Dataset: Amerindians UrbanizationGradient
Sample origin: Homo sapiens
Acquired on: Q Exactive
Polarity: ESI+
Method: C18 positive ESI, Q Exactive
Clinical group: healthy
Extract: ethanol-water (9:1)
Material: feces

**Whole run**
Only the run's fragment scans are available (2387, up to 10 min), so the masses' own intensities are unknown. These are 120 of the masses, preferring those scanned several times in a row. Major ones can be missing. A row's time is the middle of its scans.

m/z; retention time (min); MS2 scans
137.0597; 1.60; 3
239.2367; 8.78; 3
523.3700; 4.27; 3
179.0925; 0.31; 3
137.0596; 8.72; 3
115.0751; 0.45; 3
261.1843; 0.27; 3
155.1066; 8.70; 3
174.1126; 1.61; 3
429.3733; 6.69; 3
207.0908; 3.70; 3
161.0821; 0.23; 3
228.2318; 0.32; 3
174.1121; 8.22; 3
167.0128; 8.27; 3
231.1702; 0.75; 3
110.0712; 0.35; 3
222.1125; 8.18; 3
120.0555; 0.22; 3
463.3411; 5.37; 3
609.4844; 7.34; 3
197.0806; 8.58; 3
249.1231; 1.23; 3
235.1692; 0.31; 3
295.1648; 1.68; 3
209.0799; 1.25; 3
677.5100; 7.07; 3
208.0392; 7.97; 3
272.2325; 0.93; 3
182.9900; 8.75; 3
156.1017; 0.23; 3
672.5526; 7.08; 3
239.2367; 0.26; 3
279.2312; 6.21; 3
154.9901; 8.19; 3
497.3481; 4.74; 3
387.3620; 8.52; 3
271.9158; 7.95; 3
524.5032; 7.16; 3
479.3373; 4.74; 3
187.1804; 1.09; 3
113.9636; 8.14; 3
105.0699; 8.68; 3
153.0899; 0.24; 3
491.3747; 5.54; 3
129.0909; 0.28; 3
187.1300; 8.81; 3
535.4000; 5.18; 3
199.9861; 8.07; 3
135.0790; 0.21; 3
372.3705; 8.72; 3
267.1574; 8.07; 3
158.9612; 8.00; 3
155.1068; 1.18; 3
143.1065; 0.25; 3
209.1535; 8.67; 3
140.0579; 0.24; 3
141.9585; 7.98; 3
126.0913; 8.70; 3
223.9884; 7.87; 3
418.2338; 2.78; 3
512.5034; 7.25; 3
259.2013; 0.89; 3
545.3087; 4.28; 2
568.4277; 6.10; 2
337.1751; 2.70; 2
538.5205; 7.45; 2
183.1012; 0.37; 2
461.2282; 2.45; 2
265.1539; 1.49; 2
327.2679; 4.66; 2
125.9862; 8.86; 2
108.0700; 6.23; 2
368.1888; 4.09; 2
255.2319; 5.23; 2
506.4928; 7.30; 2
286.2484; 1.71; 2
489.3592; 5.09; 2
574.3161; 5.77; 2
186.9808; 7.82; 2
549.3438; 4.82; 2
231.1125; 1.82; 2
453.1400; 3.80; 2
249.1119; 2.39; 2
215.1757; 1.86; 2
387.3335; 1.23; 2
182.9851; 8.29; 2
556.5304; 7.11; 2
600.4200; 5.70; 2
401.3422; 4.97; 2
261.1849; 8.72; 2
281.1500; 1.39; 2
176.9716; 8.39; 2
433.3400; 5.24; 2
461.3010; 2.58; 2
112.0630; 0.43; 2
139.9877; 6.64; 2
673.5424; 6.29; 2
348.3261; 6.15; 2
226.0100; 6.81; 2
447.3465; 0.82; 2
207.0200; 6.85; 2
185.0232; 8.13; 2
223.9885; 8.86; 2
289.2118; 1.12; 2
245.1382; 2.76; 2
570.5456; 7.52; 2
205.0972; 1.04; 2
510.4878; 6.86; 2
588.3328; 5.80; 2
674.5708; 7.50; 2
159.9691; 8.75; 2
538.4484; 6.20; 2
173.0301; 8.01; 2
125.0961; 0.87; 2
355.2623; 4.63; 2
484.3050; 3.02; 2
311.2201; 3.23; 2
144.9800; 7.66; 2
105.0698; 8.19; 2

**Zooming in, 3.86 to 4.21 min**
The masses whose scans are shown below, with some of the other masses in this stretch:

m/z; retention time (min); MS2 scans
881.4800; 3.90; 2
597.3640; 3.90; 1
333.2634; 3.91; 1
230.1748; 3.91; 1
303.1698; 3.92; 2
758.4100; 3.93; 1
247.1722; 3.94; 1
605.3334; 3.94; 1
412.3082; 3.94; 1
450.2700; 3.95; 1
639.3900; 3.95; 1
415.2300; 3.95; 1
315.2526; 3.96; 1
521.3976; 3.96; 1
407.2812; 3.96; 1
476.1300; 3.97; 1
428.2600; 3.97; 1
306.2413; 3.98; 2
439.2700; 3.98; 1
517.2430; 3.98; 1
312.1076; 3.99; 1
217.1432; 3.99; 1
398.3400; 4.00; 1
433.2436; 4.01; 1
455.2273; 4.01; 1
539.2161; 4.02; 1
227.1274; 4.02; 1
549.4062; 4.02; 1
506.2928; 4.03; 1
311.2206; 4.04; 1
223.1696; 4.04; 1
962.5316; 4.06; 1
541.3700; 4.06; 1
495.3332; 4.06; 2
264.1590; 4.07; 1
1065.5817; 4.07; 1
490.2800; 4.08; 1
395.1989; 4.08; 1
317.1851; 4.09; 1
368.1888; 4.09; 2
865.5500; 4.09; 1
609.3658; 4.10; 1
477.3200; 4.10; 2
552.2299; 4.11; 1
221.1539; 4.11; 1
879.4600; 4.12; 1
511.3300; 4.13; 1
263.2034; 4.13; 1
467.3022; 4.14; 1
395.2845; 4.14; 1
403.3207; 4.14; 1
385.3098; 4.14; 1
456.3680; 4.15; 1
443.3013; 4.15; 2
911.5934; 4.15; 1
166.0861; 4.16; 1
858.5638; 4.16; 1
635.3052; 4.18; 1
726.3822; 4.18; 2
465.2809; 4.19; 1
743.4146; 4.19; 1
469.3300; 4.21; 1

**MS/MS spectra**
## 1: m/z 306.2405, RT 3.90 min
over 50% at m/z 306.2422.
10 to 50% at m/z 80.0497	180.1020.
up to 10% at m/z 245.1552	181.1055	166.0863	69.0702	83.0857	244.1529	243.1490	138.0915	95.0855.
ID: Composition C19H32NO2+; not identified further.
Structure candidates for C19H32NO2 [M]+, most likely first:
- 14-pyridin-1-ium-1-yltetradecanoic acid, O=C(O)CCCCCCCCCCCCC[n+]1ccccc1 27%
- other 73%
Fragment ions:
- 69.0702 C5H9+
- 80.0497 C5H6N+
- 83.0857 C6H11+
- 95.0855 C7H11+
- 138.0915 C8H12NO+
- 166.0863 C9H12NO2+
- 180.1020 C10H14NO2+
- 306.2422 C19H32NO2+ (precursor)

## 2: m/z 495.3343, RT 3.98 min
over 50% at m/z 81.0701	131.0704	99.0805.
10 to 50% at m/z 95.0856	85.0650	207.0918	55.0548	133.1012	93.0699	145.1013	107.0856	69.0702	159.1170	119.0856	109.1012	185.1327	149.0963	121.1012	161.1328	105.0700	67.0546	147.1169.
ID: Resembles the [M+H]+ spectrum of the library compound (CC(CC(O)C(C)(O)C1CCC2(O)C3=CC(=O)C4CC(O)C(O)CC4(C)C3CCC12C)C(C)(O)CO, m/z 511.3265); the precursor differs by -O. That gives C28H46O7 ([M+H]+). The link is tentative.
Fragment ions:
- 55.0548 C4H7+
- 67.0546 C5H7+
- 69.0702 C5H9+
- 81.0701 C6H9+
- 85.0650 C5H9O+
- 93.0699 C7H9+
- 95.0856 C7H11+
- 99.0805 C6H11O+
- 105.0700 C8H9+
- 107.0856 C8H11+
- 109.1012 C8H13+
- 119.0856 C9H11+
- 133.1012 C10H13+
- 145.1013 C11H13+
- 149.0963 C10H13O+
- 159.1170 C12H15+

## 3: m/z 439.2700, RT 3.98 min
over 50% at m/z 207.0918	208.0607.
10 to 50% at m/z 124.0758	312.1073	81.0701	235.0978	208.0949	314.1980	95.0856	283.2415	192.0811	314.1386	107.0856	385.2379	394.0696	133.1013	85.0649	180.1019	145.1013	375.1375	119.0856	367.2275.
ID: Losses from the precursor: 3 H2O to 385.2379. Small ions: 145.1013 C11H13+, 133.1013 C10H13+, 119.0856 C9H11+, 107.0856 C8H11+, 95.0856 C7H11+, 81.0701 C6H9+.

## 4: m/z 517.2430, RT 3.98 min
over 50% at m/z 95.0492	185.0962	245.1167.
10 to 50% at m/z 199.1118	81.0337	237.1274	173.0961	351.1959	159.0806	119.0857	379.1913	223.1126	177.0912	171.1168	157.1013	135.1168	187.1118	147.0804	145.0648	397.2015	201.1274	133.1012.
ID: Ion C28H37O9+, likely [M+H]+ of C28H36O9; structure open.
Fragment ions:
- 81.0337 C5H5O+
- 95.0492 C6H7O+
- 119.0857 C9H11+
- 133.1012 C10H13+
- 135.1168 C10H15+
- 145.0648 C10H9O+
- 147.0804 C10H11O+
- 157.1013 C12H13+
- 159.0806 C11H11O+
- 171.1168 C13H15+
- 173.0961 C12H13O+
- 177.0912 C11H13O2+
- 185.0962 C13H13O+
- 187.1118 C13H15O+
- 199.1118 C14H15O+
- 201.1274 C14H17O+
- 223.1126 C16H15O+
- 237.1274 C17H17O+
- 245.1167 C15H17O3+
- 351.1959 C23H27O3+
- 379.1913 C24H27O4+
- 397.2015 C24H29O5+

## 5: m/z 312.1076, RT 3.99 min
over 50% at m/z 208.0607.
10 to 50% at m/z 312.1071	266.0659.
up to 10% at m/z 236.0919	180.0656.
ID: Ion C14H18NO7+, likely [M+H]+ of C14H17NO7; structure open.
Fragment ions:
- 180.0656 C9H10NO3+
- 208.0607 C10H10NO4+
- 236.0919 C12H14NO4+ (loss of C2H4O3)
- 266.0659 C12H12NO6+ (loss of C2H6O)
- 312.1071 C14H18NO7+ (precursor)

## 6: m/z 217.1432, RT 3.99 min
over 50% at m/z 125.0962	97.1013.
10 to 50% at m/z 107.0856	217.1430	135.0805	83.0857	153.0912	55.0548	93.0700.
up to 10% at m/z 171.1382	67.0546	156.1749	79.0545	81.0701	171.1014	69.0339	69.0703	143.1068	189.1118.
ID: [M+H]+ of C11H20O4; best candidate, uncertain: azelaic acid monoethyl ester, CCOC(=O)CCCCCCCC(=O)O.
Structure candidates for C11H20O4 [M+H]+, most likely first:
- azelaic acid monoethyl ester, CCOC(=O)CCCCCCCC(=O)O 54%
- Undecanedioic acid, O=C(O)CCCCCCCCCC(=O)O 3%
- other 43%
Fragment ions:
- 55.0548 C4H7+
- 67.0546 C5H7+
- 69.0339 C4H5O+
- 69.0703 C5H9+
- 79.0545 C6H7+
- 81.0701 C6H9+
- 83.0857 C6H11+
- 93.0700 C7H9+
- 97.1013 C7H13+
- 107.0856 C8H11+
- 125.0962 C8H13O+ (loss of C3H8O3)
- 135.0805 C9H11O+
- 143.1068 C8H15O2+ (loss of C3H6O2)
- 153.0912 C9H13O2+
- 171.1014 C9H15O3+ (loss of C2H6O)
- 171.1382 C10H19O2+ (loss of CH2O2)
- 189.1118 C9H17O4+ (loss of C2H4)
- 217.1430 C11H21O4+ (precursor)

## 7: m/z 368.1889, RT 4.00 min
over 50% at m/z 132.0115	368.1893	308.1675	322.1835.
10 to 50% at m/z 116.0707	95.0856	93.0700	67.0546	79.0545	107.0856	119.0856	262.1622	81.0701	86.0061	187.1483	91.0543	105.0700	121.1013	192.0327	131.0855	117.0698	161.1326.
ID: Ion C19H30NO4S+, likely [M+H]+ of C19H29NO4S; structure open.
Fragment ions:
- 67.0546 C5H7+
- 79.0545 C6H7+
- 81.0701 C6H9+
- 86.0061 C3H4NS+
- 91.0543 C7H7+
- 93.0700 C7H9+
- 95.0856 C7H11+
- 105.0700 C8H9+
- 107.0856 C8H11+
- 116.0707 C5H10NO2+
- 117.0698 C9H9+
- 119.0856 C9H11+
- 131.0855 C10H11+
- 132.0115 C4H6NO2S+
- 161.1326 C12H17+
- 187.1483 C14H19+
- 192.0327 C6H10NO4S+
- 262.1622 C16H24NS+
- 308.1675 C17H26NO2S+ (loss of C2H4O2)
- 322.1835 C18H28NO2S+ (loss of CH2O2)
- 368.1893 C19H30NO4S+ (precursor)

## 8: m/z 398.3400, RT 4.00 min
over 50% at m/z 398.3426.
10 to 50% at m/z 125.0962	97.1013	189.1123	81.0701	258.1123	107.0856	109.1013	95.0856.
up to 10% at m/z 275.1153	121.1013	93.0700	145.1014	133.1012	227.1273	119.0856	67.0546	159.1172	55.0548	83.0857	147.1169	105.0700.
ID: Ion formula probably C27H44NO+. Another ion of the same compound would help confirm this.
Fragment ions:
- 55.0548 C4H7+
- 67.0546 C5H7+
- 81.0701 C6H9+
- 83.0857 C6H11+
- 93.0700 C7H9+
- 95.0856 C7H11+
- 97.1013 C7H13+
- 105.0700 C8H9+
- 107.0856 C8H11+
- 109.1013 C8H13+
- 119.0856 C9H11+
- 125.0962 C8H13O+
- 133.1012 C10H13+
- 145.1014 C11H13+
- 147.1169 C11H15+
- 159.1172 C12H15+
- 398.3426 C27H44NO+ (precursor)

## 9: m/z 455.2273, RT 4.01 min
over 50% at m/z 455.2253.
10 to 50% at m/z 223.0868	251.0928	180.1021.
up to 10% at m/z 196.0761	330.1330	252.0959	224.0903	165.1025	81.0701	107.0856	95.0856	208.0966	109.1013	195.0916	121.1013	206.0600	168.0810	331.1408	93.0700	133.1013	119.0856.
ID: Ion formula probably C21H36NaO9+. This scan alone may not settle the call.

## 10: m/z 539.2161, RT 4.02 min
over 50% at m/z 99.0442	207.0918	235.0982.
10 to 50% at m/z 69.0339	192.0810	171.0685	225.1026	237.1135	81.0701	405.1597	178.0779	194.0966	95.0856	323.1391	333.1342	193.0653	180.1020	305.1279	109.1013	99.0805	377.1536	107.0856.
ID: Small ions: 109.1013 C8H13+, 107.0856 C8H11+, 95.0856 C7H11+, 81.0701 C6H9+, 69.0339 C4H5O+.

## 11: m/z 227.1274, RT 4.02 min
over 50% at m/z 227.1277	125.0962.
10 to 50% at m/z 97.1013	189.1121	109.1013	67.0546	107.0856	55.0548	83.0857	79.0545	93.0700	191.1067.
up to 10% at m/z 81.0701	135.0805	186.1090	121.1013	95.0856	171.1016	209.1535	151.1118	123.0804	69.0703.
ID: Composition C12H19O4+; not identified further.
Fragment ions:
- 55.0548 C4H7+
- 67.0546 C5H7+
- 69.0703 C5H9+
- 79.0545 C6H7+
- 81.0701 C6H9+
- 83.0857 C6H11+
- 93.0700 C7H9+
- 95.0856 C7H11+
- 97.1013 C7H13+
- 107.0856 C8H11+
- 109.1013 C8H13+
- 123.0804 C8H11O+
- 125.0962 C8H13O+
- 135.0805 C9H11O+ (loss of C3H8O3)
- 151.1118 C10H15O+ (loss of C2H4O3)
- 171.1016 C9H15O3+ (loss of C3H4O)
- 189.1121 C9H17O4+ (loss of C3H2)
- 191.1067 C12H15O2+ (loss of 2 H2O)
- 227.1277 C12H19O4+ (precursor)

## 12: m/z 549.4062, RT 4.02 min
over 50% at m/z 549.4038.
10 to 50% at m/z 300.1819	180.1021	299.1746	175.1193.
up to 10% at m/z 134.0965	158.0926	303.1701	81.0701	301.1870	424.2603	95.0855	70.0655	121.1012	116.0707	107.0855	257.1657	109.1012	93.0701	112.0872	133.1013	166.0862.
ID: Small ions: 134.0965 C9H12N+, 133.1013 C10H13+, 116.0707 C5H10NO2+, 109.1012 C8H13+, 107.0855 C8H11+, 95.0855 C7H11+, 93.0701 C7H9+, 81.0701 C6H9+, 70.0655 C4H8N+. Possible markers: 70.0655 (proline immonium).

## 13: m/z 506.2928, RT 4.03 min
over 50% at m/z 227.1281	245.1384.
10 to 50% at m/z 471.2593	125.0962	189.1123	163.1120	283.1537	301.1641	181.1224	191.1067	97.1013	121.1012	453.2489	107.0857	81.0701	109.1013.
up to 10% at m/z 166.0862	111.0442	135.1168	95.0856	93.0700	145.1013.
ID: Ion formula probably C24H44NO10+.
Fragment ions:
- 81.0701 C6H9+
- 93.0700 C7H9+
- 95.0856 C7H11+
- 97.1013 C7H13+
- 107.0857 C8H11+
- 109.1013 C8H13+
- 111.0442 C6H7O2+
- 125.0962 C8H13O+
- 135.1168 C10H15+
- 145.1013 C11H13+
- 163.1120 C11H15O+
- 166.0862 C9H12NO2+
- 181.1224 C11H17O2+
- 189.1123 C9H17O4+
- 191.1067 C12H15O2+
- 227.1281 C12H19O4+
- 245.1384 C12H21O5+
- 283.1537 C15H23O5+
- 301.1641 C15H25O6+
- 453.2489 C24H37O8+ (loss of 2 H2O + NH3)
- 471.2593 C24H39O9+ (loss of H2O + NH3)

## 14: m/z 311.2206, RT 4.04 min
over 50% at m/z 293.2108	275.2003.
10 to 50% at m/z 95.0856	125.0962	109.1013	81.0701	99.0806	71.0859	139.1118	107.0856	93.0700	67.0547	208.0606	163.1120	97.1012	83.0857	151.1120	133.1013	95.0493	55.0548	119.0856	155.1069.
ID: Composition C18H31O4+; not identified further.
Fragment ions:
- 55.0548 C4H7+
- 67.0547 C5H7+
- 71.0859 C5H11+
- 81.0701 C6H9+
- 83.0857 C6H11+
- 93.0700 C7H9+
- 95.0493 C6H7O+
- 95.0856 C7H11+
- 97.1012 C7H13+
- 99.0806 C6H11O+
- 107.0856 C8H11+
- 109.1013 C8H13+
- 119.0856 C9H11+
- 125.0962 C8H13O+
- 133.1013 C10H13+
- 139.1118 C9H15O+
- 151.1120 C10H15O+
- 155.1069 C9H15O2+
- 163.1120 C11H15O+
- 275.2003 C18H27O2+ (loss of 2 H2O)
- 293.2108 C18H29O3+ (loss of H2O)

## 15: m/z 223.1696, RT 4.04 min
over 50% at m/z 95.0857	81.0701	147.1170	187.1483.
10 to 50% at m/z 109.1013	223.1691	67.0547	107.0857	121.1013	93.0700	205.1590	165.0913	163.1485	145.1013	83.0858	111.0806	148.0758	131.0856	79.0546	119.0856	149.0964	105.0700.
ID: Composition C14H23O2+; not identified further.
Fragment ions:
- 67.0547 C5H7+
- 79.0546 C6H7+
- 81.0701 C6H9+
- 83.0858 C6H11+
- 93.0700 C7H9+
- 95.0857 C7H11+
- 105.0700 C8H9+
- 107.0857 C8H11+
- 109.1013 C8H13+
- 111.0806 C7H11O+
- 119.0856 C9H11+
- 145.1013 C11H13+
- 147.1170 C11H15+ (loss of C3H8O2)
- 149.0964 C10H13O+ (loss of C4H10O)
- 163.1485 C12H19+ (loss of C2H4O2)
- 165.0913 C10H13O2+ (loss of C4H10)
- 187.1483 C14H19+ (loss of 2 H2O)
- 205.1590 C14H21O+ (loss of H2O)
- 223.1691 C14H23O2+ (precursor)

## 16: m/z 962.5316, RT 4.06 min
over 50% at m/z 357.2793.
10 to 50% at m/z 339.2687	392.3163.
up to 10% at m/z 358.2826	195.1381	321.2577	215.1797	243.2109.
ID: [2M+NH4]+ of C24H40O7S; probably CC(CCC(=O)O)C1CCC2C3CCC4CC(OS(=O)(=O)O)CCC4(C)C3CC(O)C12C or a near isomer. Likely class: Steroids and steroid derivatives. Another ion of the same compound would help confirm this.
Fragment ions:
- 195.1381 C12H19O2+
- 215.1797 C16H23+
- 243.2109 C18H27+
- 321.2577 C24H33+
- 339.2687 C24H35O+
- 357.2793 C24H37O2+
- 392.3163 C24H42NO3+

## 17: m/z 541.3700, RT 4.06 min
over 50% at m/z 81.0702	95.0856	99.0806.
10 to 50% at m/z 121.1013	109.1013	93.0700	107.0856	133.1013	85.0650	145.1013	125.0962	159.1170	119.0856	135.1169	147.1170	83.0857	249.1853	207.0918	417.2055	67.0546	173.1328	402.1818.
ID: Small ions: 173.1328 C13H17+, 159.1170 C12H15+, 147.1170 C11H15+, 145.1013 C11H13+, 135.1169 C10H15+, 133.1013 C10H13+, 119.0856 C9H11+, 109.1013 C8H13+, 107.0856 C8H11+, 95.0856 C7H11+, 93.0700 C7H9+, 85.0650 C5H9O+, 83.0857 C6H11+, 81.0702 C6H9+, 67.0546 C5H7+. Tentative formulas, best first: C34H53O3S+ 0.10.

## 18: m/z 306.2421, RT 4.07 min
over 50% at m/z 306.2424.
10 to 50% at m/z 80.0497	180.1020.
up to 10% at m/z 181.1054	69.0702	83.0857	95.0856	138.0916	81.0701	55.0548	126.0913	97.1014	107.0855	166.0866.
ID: Composition C19H32NO2+; not identified further.
Structure candidates for C19H32NO2 [M]+, most likely first:
- 14-pyridin-1-ium-1-yltetradecanoic acid, O=C(O)CCCCCCCCCCCCC[n+]1ccccc1 27%
- other 73%
Fragment ions:
- 55.0548 C4H7+
- 69.0702 C5H9+
- 80.0497 C5H6N+
- 81.0701 C6H9+
- 83.0857 C6H11+
- 95.0856 C7H11+
- 97.1014 C7H13+
- 107.0855 C8H11+
- 126.0913 C7H12NO+
- 138.0916 C8H12NO+
- 166.0866 C9H12NO2+
- 180.1020 C10H14NO2+
- 306.2424 C19H32NO2+ (precursor)

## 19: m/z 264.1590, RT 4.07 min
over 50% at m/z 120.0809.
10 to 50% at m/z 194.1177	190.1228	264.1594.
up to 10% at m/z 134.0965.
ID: [M+H]+ of C15H21NO3; a weak lead is Phe-C6:0, CCCCCC(=O)NC(Cc1ccccc1)C(=O)O or something close to it. Likely class: Carboxylic acids and derivatives.
Fragment ions:
- 120.0809 C8H10N+
- 134.0965 C9H12N+
- 190.1228 C12H16NO+ (loss of C3H6O2)
- 194.1177 C11H16NO2+ (loss of C4H6O)
- 264.1594 C15H22NO3+ (precursor)

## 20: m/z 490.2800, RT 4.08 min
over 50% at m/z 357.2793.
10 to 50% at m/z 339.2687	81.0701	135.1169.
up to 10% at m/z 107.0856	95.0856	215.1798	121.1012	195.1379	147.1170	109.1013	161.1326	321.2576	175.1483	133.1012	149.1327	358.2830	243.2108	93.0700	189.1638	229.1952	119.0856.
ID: Elutes with scan 16, and the two masses fit one molecule, C24H40O7S, as [2M+NH4]+ there and [M+NH4]+ here. That would make the ion C24H44NO7S+.

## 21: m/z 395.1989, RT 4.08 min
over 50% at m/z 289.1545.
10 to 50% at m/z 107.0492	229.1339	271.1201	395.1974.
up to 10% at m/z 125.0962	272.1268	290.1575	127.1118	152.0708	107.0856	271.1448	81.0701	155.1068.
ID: Ion C23H27N2O4+, likely [M+H]+ of C23H26N2O4; structure open.
Fragment ions:
- 81.0701 C6H9+
- 107.0492 C7H7O+
- 107.0856 C8H11+
- 125.0962 C8H13O+
- 127.1118 C8H15O+
- 152.0708 C8H10NO2+
- 155.1068 C9H15O2+
- 229.1339 C14H17N2O+
- 271.1201 C16H17NO3+•
- 271.1448 C16H19N2O2+
- 272.1268 C16H18NO3+
- 289.1545 C16H21N2O3+
- 395.1974 C23H27N2O4+ (precursor)

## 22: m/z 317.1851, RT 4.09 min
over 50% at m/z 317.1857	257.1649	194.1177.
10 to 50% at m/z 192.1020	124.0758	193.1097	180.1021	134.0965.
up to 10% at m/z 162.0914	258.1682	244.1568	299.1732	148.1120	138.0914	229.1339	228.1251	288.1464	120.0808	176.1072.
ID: Composition C18H25N2O3+; not identified further.
Fragment ions:
- 120.0808 C8H10N+
- 124.0758 C7H10NO+
- 134.0965 C9H12N+
- 138.0914 C8H12NO+
- 148.1120 C10H14N+
- 162.0914 C10H12NO+
- 176.1072 C11H14NO+
- 180.1021 C10H14NO2+
- 192.1020 C11H14NO2+
- 193.1097 C11H15NO2+•
- 194.1177 C11H16NO2+
- 229.1339 C14H17N2O+ (loss of C4H8O2)
- 257.1649 C16H21N2O+ (loss of C2H4O2)
- 317.1857 C18H25N2O3+ (precursor)

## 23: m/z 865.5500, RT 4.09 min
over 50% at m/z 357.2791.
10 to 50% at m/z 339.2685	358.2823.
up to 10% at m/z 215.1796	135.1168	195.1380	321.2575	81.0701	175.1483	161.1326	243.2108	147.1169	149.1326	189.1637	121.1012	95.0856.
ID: Small ions: 135.1168 C10H15+, 81.0701 C6H9+.

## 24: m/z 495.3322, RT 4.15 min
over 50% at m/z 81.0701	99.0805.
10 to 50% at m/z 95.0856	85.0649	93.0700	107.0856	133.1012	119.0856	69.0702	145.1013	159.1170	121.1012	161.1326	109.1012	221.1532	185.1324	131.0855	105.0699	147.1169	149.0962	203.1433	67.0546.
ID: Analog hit: Ecdysterone | CC(C)(O)CCC(O)C(C)(O)C1CCC2(O)C3=CC(=O)C4CC(O)C(O)CC4(C)C3CCC12C | [M+H]+ | delta +14.0157 | +CH2. Ion C28H47O7+, neutral C28H46O7. The scaffold is a hypothesis.
Fragment ions:
- 67.0546 C5H7+
- 69.0702 C5H9+
- 81.0701 C6H9+
- 93.0700 C7H9+
- 95.0856 C7H11+
- 99.0805 C6H11O+
- 105.0699 C8H9+
- 107.0856 C8H11+
- 109.1012 C8H13+
- 119.0856 C9H11+
- 131.0855 C10H11+
- 133.1012 C10H13+
- 145.1013 C11H13+
- 147.1169 C11H15+
- 149.0962 C10H13O+
- 159.1170 C12H15+
- 161.1326 C12H17+
- 185.1324 C14H17+

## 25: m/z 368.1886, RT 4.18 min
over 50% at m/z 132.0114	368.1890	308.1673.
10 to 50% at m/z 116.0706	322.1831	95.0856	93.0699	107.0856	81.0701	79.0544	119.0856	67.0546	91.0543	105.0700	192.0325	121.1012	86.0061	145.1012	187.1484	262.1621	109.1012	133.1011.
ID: Ion C19H30NO4S+, likely [M+H]+ of C19H29NO4S; structure open.
Fragment ions:
- 67.0546 C5H7+
- 79.0544 C6H7+
- 81.0701 C6H9+
- 86.0061 C3H4NS+
- 91.0543 C7H7+
- 93.0699 C7H9+
- 95.0856 C7H11+
- 105.0700 C8H9+
- 107.0856 C8H11+
- 109.1012 C8H13+
- 116.0706 C5H10NO2+
- 119.0856 C9H11+
- 132.0114 C4H6NO2S+
- 133.1011 C10H13+
- 145.1012 C11H13+
- 187.1484 C14H19+
- 192.0325 C6H10NO4S+
- 262.1621 C16H24NS+
- 308.1673 C17H26NO2S+ (loss of C2H4O2)
- 322.1831 C18H28NO2S+ (loss of CH2O2)
- 368.1890 C19H30NO4S+ (precursor)

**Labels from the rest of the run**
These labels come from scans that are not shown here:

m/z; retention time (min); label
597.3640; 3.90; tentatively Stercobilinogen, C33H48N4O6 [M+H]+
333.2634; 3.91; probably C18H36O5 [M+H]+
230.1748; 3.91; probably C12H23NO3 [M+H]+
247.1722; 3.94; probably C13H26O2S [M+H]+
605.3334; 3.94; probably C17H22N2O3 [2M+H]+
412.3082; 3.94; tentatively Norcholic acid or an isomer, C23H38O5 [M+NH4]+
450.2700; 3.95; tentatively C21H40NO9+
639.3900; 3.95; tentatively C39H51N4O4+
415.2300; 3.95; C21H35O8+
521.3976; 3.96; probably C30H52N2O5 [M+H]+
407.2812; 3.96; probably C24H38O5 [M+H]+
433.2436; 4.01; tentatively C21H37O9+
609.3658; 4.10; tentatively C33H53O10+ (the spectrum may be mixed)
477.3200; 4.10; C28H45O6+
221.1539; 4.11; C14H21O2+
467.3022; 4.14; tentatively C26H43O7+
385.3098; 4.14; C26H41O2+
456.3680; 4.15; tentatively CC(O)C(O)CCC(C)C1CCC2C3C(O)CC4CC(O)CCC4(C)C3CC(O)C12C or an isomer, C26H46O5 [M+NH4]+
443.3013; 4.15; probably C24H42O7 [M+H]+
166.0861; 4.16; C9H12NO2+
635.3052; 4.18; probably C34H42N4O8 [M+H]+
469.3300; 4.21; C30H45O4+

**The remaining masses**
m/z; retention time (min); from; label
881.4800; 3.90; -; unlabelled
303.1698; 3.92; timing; probably [M+H]+ of the molecule that gives 605.3334 (C17H22N2O3)
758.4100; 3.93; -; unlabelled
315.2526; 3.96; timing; probably [M+H-H2O]+ of the molecule that gives 333.2634 (C18H36O5)
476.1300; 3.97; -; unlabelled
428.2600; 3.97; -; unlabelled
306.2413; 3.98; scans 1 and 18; C19H32NO2+
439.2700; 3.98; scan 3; unlabelled
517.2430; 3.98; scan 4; probably C28H36O9 [M+H]+
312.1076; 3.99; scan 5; probably C14H17NO7 [M+H]+
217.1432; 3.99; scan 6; tentatively azelaic acid monoethyl ester, C11H20O4 [M+H]+
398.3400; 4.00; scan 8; tentatively C27H44NO+
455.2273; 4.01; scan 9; tentatively C21H36NaO9+
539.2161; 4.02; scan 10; unlabelled
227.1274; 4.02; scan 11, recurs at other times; C12H19O4+ (perhaps background, or a peak's tail)
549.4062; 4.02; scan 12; unlabelled
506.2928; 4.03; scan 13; tentatively C24H44NO10+
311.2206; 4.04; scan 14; C18H31O4+
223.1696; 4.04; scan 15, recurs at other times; C14H23O2+ (perhaps background, or a peak's tail)
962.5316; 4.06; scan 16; likely CC(CCC(=O)O)C1CCC2C3CCC4CC(OS(=O)(=O)O)CCC4(C)C3CC(O)C12C or an isomer, C24H40O7S [2M+NH4]+
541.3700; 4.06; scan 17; unlabelled
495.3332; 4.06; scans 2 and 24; probably C28H46O7 [M+H]+
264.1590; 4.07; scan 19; tentatively Phe-C6:0 or an isomer, C15H21NO3 [M+H]+
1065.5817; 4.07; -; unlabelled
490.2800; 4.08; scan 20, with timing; probably [M+NH4]+ of the molecule that gives 962.5316 (C24H40O7S)
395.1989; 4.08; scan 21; probably C23H26N2O4 [M+H]+
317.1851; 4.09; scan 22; C18H25N2O3+
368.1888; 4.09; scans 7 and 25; probably C19H29NO4S [M+H]+
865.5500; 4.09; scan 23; unlabelled
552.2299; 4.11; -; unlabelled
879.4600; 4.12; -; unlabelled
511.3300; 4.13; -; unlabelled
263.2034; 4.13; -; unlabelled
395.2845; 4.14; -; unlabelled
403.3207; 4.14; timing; probably [M+H-2H2O]+ of the molecule that gives 456.3680 (C26H46O5)
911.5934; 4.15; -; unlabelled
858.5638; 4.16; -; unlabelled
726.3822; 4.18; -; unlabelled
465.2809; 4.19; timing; probably [M+Na]+ of the molecule that gives 443.3013 (C24H42O7)
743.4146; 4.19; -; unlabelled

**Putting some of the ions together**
- At 3.91 min, 2 masses probably come from one molecule, C18H36O5: 333.2634 [M+H]+ and 315.2526 [M+H-H2O]+.
- At 3.94 min, 2 masses probably come from one molecule, C17H22N2O3: 605.3334 [2M+H]+ and 303.1698 [M+H]+.
- At 4.06 min, 2 masses probably come from one molecule, likely CC(CCC(=O)O)C1CCC2C3CCC4CC(OS(=O)(=O)O)CCC4(C)C3CC(O)C12C or an isomer (C24H40O7S): 962.5316 [2M+NH4]+ and 490.2800 [M+NH4]+.
- At 4.15 min, 2 masses probably come from one molecule, tentatively CC(O)C(O)CCC(C)C1CCC2C3C(O)CC4CC(O)CCC4(C)C3CC(O)C12C or an isomer (C26H46O5): 456.3680 [M+NH4]+ and 403.3207 [M+H-2H2O]+.
- At 4.15 min, 2 masses probably come from one molecule, C24H42O7: 443.3013 [M+H]+ and 465.2809 [M+Na]+.